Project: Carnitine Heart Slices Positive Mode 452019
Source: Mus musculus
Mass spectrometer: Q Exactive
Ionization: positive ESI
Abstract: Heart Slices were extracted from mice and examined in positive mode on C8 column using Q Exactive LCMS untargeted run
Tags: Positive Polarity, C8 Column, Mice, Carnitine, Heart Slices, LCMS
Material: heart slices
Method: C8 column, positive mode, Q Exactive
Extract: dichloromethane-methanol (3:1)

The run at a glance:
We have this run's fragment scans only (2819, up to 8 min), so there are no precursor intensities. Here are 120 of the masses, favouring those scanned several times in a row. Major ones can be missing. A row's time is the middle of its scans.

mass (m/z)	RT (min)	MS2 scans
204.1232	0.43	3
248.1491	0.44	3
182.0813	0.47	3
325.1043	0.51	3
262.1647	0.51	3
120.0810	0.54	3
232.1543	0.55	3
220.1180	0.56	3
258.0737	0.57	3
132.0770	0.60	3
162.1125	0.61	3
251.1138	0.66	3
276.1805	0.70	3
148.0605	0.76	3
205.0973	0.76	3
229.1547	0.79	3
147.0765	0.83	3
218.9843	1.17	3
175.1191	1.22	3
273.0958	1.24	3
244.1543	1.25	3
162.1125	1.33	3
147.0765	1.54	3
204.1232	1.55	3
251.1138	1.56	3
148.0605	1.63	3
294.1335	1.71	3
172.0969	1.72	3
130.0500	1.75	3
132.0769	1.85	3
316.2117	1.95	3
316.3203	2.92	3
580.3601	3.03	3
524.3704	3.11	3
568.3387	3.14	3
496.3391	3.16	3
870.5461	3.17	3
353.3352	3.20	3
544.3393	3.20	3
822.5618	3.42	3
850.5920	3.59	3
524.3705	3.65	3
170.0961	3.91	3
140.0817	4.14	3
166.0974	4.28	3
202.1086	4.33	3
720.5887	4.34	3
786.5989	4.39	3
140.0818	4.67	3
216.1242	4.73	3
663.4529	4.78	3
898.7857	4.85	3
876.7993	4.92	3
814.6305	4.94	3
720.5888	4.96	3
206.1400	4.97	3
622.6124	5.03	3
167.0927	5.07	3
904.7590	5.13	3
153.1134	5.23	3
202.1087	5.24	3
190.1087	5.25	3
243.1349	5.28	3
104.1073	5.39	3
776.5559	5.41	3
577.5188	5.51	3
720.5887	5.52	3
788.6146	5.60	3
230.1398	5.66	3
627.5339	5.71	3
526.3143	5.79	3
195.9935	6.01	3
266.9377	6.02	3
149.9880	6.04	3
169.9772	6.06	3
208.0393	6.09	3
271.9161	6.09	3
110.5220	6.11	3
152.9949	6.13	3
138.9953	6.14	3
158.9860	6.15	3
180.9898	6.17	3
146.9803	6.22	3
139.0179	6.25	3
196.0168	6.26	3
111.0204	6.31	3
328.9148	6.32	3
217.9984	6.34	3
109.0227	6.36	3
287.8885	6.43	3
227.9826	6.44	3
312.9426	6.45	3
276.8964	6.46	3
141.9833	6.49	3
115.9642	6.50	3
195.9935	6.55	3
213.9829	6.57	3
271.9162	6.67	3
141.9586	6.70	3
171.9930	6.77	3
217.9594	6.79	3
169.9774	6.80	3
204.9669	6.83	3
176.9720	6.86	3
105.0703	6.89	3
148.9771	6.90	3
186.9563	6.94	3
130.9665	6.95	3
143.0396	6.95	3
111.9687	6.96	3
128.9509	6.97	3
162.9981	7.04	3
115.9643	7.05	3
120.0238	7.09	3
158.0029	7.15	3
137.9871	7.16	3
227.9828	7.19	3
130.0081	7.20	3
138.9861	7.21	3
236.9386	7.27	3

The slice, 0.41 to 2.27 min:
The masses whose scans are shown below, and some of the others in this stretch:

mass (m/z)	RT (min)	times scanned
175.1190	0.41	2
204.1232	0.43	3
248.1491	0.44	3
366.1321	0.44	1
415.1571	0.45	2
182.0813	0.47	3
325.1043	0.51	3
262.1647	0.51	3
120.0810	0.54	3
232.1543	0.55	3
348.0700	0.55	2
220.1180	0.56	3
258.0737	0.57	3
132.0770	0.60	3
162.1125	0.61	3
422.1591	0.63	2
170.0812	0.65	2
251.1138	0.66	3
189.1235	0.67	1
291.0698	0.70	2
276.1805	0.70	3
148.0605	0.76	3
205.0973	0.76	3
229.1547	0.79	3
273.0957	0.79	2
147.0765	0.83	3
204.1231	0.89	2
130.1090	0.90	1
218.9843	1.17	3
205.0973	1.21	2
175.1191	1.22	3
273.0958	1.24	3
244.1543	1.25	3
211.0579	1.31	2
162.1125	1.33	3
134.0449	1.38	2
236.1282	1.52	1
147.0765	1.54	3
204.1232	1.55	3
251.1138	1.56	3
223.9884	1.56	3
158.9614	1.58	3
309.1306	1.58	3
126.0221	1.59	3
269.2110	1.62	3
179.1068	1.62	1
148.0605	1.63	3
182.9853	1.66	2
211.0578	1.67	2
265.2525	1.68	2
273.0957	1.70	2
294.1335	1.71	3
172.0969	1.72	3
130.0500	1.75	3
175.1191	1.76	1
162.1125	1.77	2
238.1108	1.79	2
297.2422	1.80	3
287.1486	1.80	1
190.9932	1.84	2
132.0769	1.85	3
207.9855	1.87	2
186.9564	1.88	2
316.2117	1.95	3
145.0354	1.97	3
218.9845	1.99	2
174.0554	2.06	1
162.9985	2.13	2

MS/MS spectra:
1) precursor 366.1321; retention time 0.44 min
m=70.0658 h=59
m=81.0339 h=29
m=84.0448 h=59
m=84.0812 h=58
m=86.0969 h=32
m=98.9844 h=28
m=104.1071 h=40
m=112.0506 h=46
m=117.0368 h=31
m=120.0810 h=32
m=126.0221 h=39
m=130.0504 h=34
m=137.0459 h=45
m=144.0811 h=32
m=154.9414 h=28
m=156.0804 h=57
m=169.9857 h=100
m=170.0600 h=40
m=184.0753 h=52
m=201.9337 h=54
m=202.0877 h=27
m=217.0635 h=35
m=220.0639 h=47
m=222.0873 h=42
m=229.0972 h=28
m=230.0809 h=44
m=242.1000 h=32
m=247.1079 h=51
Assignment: Low-mass fragments fit 144.0811 C10H10N+, 130.0504 C5H8NO3+, 120.0810 C8H10N+, 112.0506 C4H6N3O+, 104.1071 C5H14NO+, 86.0969 C5H12N+, 84.0812 C5H10N+, 84.0448 C4H6NO+, 81.0339 C5H5O+, 70.0658 C4H8N+.

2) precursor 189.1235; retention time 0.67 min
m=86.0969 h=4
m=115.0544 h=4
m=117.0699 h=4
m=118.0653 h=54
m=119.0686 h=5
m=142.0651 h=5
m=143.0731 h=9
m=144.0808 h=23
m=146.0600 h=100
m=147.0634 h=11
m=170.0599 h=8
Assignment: C8H17N2O3+; most likely C8H16N2O3 as [M+H]+. No structure assigned. Much of the strong signal is not assigned to this ion.

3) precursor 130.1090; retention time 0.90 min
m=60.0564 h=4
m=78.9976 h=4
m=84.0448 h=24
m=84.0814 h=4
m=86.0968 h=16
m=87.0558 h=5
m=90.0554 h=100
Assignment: Low-mass fragments fit 87.0558 C3H7N2O+, 86.0968 C5H12N+.

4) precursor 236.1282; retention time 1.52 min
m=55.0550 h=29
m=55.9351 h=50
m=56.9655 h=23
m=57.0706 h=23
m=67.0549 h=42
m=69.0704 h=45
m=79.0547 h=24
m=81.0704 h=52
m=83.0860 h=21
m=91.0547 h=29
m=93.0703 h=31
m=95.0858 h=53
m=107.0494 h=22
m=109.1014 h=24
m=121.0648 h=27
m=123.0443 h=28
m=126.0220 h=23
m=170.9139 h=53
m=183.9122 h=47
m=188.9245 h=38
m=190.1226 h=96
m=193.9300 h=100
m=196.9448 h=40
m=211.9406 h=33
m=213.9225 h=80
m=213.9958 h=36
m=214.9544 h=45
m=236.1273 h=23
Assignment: C13H18NO3+; most likely C13H17NO3 as [M+H]+. No structure assigned.

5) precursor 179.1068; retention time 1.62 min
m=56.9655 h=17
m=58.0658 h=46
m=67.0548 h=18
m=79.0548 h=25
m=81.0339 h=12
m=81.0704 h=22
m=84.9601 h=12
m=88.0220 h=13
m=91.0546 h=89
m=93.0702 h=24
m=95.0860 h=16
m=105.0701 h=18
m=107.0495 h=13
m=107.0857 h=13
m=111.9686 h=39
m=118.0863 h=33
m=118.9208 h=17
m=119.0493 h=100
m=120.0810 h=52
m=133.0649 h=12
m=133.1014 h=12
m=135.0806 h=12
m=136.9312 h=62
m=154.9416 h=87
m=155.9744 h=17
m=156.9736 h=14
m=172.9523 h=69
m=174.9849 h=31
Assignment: Precursor loses CH2O2 to 133.1014, C2H6O to 133.0649. Low-mass fragments fit 133.1014 C10H13+, 120.0810 C8H10N+, 107.0857 C8H11+, 107.0495 C7H7O+, 105.0701 C8H9+, 95.0860 C7H11+, 93.0702 C7H9+, 91.0546 C7H7+, 81.0704 C6H9+, 81.0339 C5H5O+, 79.0548 C6H7+, 67.0548 C5H7+, 58.0658 C3H8N+.

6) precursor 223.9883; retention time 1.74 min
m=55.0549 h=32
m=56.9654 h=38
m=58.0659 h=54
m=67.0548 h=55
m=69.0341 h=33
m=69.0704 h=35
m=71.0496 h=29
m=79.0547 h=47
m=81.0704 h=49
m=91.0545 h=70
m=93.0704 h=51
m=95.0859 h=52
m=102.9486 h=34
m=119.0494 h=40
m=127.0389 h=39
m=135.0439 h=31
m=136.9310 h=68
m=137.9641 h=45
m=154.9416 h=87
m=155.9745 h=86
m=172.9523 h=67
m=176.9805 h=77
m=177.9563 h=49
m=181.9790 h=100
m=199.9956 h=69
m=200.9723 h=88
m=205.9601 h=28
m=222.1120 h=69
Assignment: Reads as inorganic or metal-containing ion. A better scan would help confirm this. Confidence 0.78.

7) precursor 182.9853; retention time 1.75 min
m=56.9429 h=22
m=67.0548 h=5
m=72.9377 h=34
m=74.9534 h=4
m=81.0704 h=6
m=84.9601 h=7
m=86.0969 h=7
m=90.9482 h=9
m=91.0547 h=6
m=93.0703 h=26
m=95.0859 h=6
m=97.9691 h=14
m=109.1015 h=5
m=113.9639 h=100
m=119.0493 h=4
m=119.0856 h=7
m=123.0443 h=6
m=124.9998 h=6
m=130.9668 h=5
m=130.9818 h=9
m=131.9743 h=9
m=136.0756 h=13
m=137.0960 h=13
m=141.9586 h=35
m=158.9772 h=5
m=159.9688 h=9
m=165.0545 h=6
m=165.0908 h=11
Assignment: Reads as inorganic or metal-containing ion. Confidence 0.80.

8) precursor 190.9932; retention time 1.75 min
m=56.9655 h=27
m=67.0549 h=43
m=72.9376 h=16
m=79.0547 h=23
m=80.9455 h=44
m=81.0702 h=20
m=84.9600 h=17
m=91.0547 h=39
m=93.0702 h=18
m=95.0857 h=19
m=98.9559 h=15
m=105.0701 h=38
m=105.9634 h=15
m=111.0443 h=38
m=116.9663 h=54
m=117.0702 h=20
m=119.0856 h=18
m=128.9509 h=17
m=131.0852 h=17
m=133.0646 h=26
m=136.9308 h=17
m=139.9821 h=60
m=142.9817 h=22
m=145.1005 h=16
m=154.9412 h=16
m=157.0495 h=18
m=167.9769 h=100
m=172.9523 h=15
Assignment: Reads as inorganic or metal-containing ion. A better scan would help confirm this. Confidence 0.78.

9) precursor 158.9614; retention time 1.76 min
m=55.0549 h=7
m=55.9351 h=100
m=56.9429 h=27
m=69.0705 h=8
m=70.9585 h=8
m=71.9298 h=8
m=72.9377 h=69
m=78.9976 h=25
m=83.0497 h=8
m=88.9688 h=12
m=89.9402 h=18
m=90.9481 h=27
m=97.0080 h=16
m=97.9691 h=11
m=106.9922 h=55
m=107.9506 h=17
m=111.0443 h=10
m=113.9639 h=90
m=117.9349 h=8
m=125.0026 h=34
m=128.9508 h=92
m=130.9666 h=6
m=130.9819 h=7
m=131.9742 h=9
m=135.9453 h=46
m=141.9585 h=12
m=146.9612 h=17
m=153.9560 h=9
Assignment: Reads as salt cluster ion. Confidence 0.80.

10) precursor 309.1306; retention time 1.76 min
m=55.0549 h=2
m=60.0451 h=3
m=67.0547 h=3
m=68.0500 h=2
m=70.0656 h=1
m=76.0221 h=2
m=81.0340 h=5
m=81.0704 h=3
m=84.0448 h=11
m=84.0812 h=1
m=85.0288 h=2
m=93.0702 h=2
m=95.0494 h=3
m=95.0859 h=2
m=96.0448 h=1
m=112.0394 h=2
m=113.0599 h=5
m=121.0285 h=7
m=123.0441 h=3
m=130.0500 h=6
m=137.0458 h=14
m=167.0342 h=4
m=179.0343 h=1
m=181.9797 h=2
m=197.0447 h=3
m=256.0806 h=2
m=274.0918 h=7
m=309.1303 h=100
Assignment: Tentative composition C14H22NaO6+. Another ion of the same compound would help confirm this. Confidence 0.78.
Fragment ions: 55.0549 C4H7+; 67.0547 C5H7+; 81.0340 C5H5O+; 81.0704 C6H9+; 85.0288 C4H5O2+; 93.0702 C7H9+; 95.0494 C6H7O+; 95.0859 C7H11+; 113.0599 C6H9O2+; 121.0285 C7H5O2+; 123.0441 C7H7O2+; 137.0458 C4H9O5+; 167.0342 C8H7O4+; 197.0447 C9H9O5+; 309.1303 C14H22NaO6+ precursor

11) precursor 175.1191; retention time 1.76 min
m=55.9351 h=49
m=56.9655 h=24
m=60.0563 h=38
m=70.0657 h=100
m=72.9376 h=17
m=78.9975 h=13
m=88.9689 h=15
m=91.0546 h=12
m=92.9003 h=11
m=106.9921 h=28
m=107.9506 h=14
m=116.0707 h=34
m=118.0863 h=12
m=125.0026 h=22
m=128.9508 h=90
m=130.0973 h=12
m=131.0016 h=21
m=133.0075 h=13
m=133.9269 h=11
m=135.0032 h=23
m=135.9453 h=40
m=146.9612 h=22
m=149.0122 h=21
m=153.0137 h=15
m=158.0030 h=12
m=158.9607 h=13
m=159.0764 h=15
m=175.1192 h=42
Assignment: [M+H]+ of C6H14N4O2, probably Arginine, NC(N)=NCCCC(N)C(=O)O. Much of the strong signal is not assigned to this ion.

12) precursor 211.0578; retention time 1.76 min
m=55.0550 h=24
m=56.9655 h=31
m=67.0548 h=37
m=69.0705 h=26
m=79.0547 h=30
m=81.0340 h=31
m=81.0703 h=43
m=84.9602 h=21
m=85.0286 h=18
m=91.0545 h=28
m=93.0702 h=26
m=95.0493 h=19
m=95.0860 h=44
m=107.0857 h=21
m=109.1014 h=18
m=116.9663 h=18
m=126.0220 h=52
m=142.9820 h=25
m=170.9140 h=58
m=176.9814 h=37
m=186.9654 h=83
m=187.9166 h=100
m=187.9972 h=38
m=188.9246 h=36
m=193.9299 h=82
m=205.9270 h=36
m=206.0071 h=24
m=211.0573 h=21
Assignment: Low-mass fragments fit 95.0493 C6H7O+, 85.0286 C4H5O2+, 81.0703 C6H9+, 81.0340 C5H5O+, 79.0547 C6H7+, 69.0705 C5H9+, 67.0548 C5H7+, 55.0550 C4H7+.

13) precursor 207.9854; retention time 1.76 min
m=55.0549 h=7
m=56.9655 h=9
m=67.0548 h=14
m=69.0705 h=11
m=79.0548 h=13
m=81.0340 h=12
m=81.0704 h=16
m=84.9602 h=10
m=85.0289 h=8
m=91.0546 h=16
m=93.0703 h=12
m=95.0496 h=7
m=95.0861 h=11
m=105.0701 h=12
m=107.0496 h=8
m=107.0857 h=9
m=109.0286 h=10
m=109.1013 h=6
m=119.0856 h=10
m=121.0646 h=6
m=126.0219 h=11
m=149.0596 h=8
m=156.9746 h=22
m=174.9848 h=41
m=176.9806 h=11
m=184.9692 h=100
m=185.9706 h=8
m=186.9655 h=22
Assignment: Unknown.

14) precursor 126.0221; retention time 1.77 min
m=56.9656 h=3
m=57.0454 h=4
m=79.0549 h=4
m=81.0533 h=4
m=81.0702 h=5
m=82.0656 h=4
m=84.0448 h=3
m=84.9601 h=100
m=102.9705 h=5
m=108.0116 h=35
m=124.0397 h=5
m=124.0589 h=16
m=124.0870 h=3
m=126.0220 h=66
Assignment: Ion formula C2H8NO3S+; adduct and structure open. Much of the strong signal is not assigned to this ion.

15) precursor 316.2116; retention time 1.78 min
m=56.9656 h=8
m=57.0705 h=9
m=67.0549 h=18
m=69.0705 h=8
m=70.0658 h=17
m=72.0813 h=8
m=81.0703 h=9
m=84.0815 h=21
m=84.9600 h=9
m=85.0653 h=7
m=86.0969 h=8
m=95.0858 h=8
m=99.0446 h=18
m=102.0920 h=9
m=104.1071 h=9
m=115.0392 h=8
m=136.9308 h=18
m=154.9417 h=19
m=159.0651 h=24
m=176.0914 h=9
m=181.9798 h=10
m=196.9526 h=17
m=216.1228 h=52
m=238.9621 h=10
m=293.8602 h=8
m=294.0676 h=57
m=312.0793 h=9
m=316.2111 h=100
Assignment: C16H30NO5+; most likely C16H29NO5 as [M+H]+. No structure assigned. Confidence 0.73.
Fragment ions: 57.0705 C4H9+; 67.0549 C5H7+; 69.0705 C5H9+; 70.0658 C4H8N+; 72.0813 C4H10N+; 81.0703 C6H9+; 84.0815 C5H10N+; 85.0653 C5H9O+; 86.0969 C5H12N+; 95.0858 C7H11+; 99.0446 C5H7O2+; 102.0920 C5H12NO+; 104.1071 C5H14NO+; 115.0392 C5H7O3+; 159.0651 C7H11O4+; 176.0914 C7H14NO4+; 216.1228 C10H18NO4+; 316.2111 C16H30NO5+ precursor
Chance of each structure: COC(=O)CCC(=O)OCCN1C(C)(C)CC(O)CC1(C)C as [M+H]+, p=0.40; C=C(CC(=O)OC)OOCCN1C(C)(C)CC(O)CC1(C)C as [M+H]+, p=0.08; CCCCCCCCC1OC(=O)C2OC(OC(C)=O)CC12 as [M+NH4]+, p=0.04; COC(=O)CCC(=O)OCCN1C(C)(C)CCC(O)C1(C)C as [M+H]+, p=0.04; none of these, p=0.44

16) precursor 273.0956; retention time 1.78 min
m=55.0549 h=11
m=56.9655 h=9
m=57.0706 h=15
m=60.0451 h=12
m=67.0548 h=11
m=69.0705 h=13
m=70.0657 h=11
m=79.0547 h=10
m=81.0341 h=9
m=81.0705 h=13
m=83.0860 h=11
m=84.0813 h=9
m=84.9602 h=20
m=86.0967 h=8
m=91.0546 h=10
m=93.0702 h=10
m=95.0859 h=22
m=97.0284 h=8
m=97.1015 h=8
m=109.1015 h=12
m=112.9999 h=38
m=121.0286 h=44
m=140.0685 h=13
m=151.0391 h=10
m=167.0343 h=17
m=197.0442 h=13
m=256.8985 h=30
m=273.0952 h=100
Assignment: Tentative composition C11H14N4NaO3+. Another ion of the same compound would help confirm this. Confidence 0.62.
Fragment ions: 55.0549 C4H7+; 57.0706 C4H9+; 60.0451 C2H6NO+; 67.0548 C5H7+; 69.0705 C5H9+; 70.0657 C4H8N+; 79.0547 C6H7+; 81.0341 C5H5O+; 81.0705 C6H9+; 83.0860 C6H11+; 84.0813 C5H10N+; 86.0967 C5H12N+; 91.0546 C7H7+; 93.0702 C7H9+; 95.0859 C7H11+; 97.0284 C5H5O2+; 97.1015 C7H13+; 109.1015 C8H13+; 121.0286 C7H5O2+; 140.0685 C5H11NNaO2+; 151.0391 C8H7O3+; 197.0442 C8H6N4NaO+ loss of C3H8O2; 273.0952 C11H14N4NaO3+ precursor

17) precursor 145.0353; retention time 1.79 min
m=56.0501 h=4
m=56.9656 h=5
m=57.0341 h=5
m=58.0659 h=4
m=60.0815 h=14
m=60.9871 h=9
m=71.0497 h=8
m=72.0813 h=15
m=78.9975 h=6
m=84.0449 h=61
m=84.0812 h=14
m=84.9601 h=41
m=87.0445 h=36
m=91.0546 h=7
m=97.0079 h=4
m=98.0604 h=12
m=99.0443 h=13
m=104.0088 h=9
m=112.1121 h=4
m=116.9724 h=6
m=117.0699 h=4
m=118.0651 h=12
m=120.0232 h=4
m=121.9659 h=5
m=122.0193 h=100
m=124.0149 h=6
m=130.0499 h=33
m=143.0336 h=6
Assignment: Low-mass fragments fit 99.0443 C5H7O2+.

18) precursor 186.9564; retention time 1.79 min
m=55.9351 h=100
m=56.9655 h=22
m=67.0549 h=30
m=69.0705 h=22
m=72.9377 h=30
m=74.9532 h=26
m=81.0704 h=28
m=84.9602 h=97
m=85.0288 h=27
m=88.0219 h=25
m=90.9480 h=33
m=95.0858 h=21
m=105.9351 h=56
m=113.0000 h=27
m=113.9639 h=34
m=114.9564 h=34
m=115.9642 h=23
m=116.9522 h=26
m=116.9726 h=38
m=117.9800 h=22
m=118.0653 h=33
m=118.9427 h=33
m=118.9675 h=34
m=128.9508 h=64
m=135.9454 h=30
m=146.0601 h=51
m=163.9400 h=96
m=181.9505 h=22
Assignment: Reads as inorganic or metal-containing ion. Confidence 0.80.

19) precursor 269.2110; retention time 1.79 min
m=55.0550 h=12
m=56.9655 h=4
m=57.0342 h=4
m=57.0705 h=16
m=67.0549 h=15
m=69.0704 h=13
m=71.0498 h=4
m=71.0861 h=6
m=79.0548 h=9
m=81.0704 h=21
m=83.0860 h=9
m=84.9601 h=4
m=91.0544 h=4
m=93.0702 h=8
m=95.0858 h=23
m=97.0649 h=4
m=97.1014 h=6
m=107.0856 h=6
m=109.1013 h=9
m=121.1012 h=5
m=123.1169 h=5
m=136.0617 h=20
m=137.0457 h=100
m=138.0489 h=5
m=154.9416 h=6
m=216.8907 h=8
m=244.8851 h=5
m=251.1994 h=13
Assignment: Ion formula C16H29O3+; adduct and structure open. Much of the strong signal is not assigned to this ion.

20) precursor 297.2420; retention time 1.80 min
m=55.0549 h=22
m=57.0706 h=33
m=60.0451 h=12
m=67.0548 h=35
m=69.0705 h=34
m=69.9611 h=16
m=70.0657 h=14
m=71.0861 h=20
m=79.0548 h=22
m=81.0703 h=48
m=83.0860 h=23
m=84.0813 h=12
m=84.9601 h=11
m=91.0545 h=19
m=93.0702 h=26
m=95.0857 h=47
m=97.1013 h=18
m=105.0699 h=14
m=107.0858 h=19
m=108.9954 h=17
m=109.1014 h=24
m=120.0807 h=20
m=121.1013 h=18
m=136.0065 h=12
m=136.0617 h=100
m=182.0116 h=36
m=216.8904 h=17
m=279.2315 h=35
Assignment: Precursor loses H2O to 279.2315. Low-mass fragments fit 121.1013 C9H13+, 109.1014 C8H13+, 107.0858 C8H11+, 97.1013 C7H13+, 95.0857 C7H11+, 93.0702 C7H9+, 91.0545 C7H7+, 84.0813 C5H10N+, 83.0860 C6H11+, 81.0703 C6H9+, 79.0548 C6H7+, 71.0861 C5H11+, 70.0657 C4H8N+, 69.0705 C5H9+, 67.0548 C5H7+, 60.0451 C2H6NO+, 57.0706 C4H9+, 55.0549 C4H7+.

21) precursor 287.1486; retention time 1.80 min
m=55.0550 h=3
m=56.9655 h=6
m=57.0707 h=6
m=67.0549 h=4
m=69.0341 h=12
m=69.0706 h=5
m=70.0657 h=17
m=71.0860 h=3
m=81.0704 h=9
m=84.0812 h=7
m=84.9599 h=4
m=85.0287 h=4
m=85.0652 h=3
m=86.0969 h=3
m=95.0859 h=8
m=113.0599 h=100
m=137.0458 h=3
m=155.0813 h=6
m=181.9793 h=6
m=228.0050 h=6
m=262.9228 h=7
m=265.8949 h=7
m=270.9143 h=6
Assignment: Low-mass fragments fit 113.0599 C6H9O2+, 95.0859 C7H11+, 84.0812 C5H10N+, 81.0704 C6H9+, 70.0657 C4H8N+, 69.0706 C5H9+, 69.0341 C4H5O+, 57.0707 C4H9+.

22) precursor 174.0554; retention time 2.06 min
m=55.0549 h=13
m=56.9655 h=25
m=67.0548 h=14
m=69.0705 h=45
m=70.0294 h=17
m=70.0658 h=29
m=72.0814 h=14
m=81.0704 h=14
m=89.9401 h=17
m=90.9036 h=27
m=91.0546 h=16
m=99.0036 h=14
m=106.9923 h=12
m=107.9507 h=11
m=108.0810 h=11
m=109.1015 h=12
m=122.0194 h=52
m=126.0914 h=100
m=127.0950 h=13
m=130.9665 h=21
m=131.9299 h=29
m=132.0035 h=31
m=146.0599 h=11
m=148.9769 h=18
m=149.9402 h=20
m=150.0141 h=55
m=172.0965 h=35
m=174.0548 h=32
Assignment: Low-mass fragments fit 108.0810 C7H10N+, 91.0546 C7H7+.

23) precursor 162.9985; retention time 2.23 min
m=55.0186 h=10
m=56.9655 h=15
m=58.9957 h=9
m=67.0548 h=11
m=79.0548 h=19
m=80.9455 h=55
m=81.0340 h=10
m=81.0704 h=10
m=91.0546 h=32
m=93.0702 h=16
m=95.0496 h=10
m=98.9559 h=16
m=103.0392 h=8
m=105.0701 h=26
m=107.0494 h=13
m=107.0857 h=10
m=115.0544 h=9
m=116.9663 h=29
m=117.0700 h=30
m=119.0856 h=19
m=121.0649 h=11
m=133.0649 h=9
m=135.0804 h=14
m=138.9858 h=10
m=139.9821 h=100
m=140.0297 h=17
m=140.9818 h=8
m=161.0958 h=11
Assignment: Reads as inorganic or metal-containing ion. A better scan would help confirm this. Confidence 0.77.

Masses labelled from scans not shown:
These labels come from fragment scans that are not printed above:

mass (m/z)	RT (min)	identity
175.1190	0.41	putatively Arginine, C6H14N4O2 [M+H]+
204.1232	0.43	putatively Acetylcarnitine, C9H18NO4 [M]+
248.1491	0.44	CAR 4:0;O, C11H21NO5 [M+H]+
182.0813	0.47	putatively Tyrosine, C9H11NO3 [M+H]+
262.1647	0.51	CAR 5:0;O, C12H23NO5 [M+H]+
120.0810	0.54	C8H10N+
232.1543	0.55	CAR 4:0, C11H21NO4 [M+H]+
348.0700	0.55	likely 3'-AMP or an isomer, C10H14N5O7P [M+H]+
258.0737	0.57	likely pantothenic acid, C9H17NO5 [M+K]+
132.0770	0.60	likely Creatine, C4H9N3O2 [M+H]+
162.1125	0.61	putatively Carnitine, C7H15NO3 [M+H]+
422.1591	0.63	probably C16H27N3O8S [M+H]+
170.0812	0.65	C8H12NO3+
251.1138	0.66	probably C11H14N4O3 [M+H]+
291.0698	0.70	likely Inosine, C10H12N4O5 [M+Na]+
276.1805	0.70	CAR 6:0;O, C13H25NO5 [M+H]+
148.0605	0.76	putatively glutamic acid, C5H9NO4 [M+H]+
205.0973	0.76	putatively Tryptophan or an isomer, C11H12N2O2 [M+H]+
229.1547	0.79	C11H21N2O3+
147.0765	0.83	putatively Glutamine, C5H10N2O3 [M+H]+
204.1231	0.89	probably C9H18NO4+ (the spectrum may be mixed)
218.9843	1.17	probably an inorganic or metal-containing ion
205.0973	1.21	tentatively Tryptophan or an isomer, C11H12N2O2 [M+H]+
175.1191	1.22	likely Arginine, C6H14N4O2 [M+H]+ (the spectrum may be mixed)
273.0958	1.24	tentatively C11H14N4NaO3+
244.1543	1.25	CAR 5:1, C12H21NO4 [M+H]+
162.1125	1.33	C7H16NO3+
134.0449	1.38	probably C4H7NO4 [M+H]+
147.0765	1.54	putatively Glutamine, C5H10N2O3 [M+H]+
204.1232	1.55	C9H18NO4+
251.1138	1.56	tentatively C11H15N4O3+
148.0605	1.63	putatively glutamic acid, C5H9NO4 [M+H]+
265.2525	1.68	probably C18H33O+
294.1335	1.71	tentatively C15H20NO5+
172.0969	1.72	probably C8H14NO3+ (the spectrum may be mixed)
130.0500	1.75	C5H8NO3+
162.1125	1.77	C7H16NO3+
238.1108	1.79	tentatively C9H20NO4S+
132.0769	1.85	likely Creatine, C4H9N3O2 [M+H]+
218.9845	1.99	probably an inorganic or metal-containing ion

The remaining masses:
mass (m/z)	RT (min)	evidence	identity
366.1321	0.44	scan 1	unknown
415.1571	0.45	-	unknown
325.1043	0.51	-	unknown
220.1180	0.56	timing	probably [M+H]+ of the molecule that gives 258.0737 (likely pantothenic acid)
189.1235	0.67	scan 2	probably C8H16N2O3 [M+H]+ (the spectrum may be mixed)
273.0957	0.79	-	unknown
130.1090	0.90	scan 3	unknown
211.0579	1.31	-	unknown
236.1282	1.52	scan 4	probably C13H17NO3 [M+H]+
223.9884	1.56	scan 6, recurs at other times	probably an inorganic or metal-containing ion (perhaps background, or a peak's tail)
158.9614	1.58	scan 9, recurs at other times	probably a salt cluster ion (perhaps background, or a peak's tail)
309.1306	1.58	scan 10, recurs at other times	tentatively C14H22NaO6+ (perhaps background, or a peak's tail)
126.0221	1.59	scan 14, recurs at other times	probably C2H8NO3S+ (the spectrum may be mixed) (perhaps background, or a peak's tail)
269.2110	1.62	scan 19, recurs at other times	probably C16H29O3+ (the spectrum may be mixed) (perhaps background, or a peak's tail)
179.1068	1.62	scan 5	unknown
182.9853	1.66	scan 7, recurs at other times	probably an inorganic or metal-containing ion (perhaps background, or a peak's tail)
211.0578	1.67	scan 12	unknown
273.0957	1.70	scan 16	tentatively C11H14N4NaO3+
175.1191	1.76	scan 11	likely Arginine, C6H14N4O2 [M+H]+ (the spectrum may be mixed)
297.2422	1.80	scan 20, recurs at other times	unknown (perhaps background, or a peak's tail)
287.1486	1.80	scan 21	unknown
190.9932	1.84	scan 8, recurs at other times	probably an inorganic or metal-containing ion (perhaps background, or a peak's tail)
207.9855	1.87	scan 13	unknown
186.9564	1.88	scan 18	probably an inorganic or metal-containing ion
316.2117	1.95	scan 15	probably C16H29NO5 [M+H]+
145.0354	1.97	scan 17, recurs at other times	unknown (perhaps background, or a peak's tail)
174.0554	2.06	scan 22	unknown
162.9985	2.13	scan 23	probably an inorganic or metal-containing ion

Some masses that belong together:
- At 0.57 min, 2 masses probably come from one molecule, likely pantothenic acid (C9H17NO5): 258.0737 [M+K]+ and 220.1180 [M+H]+.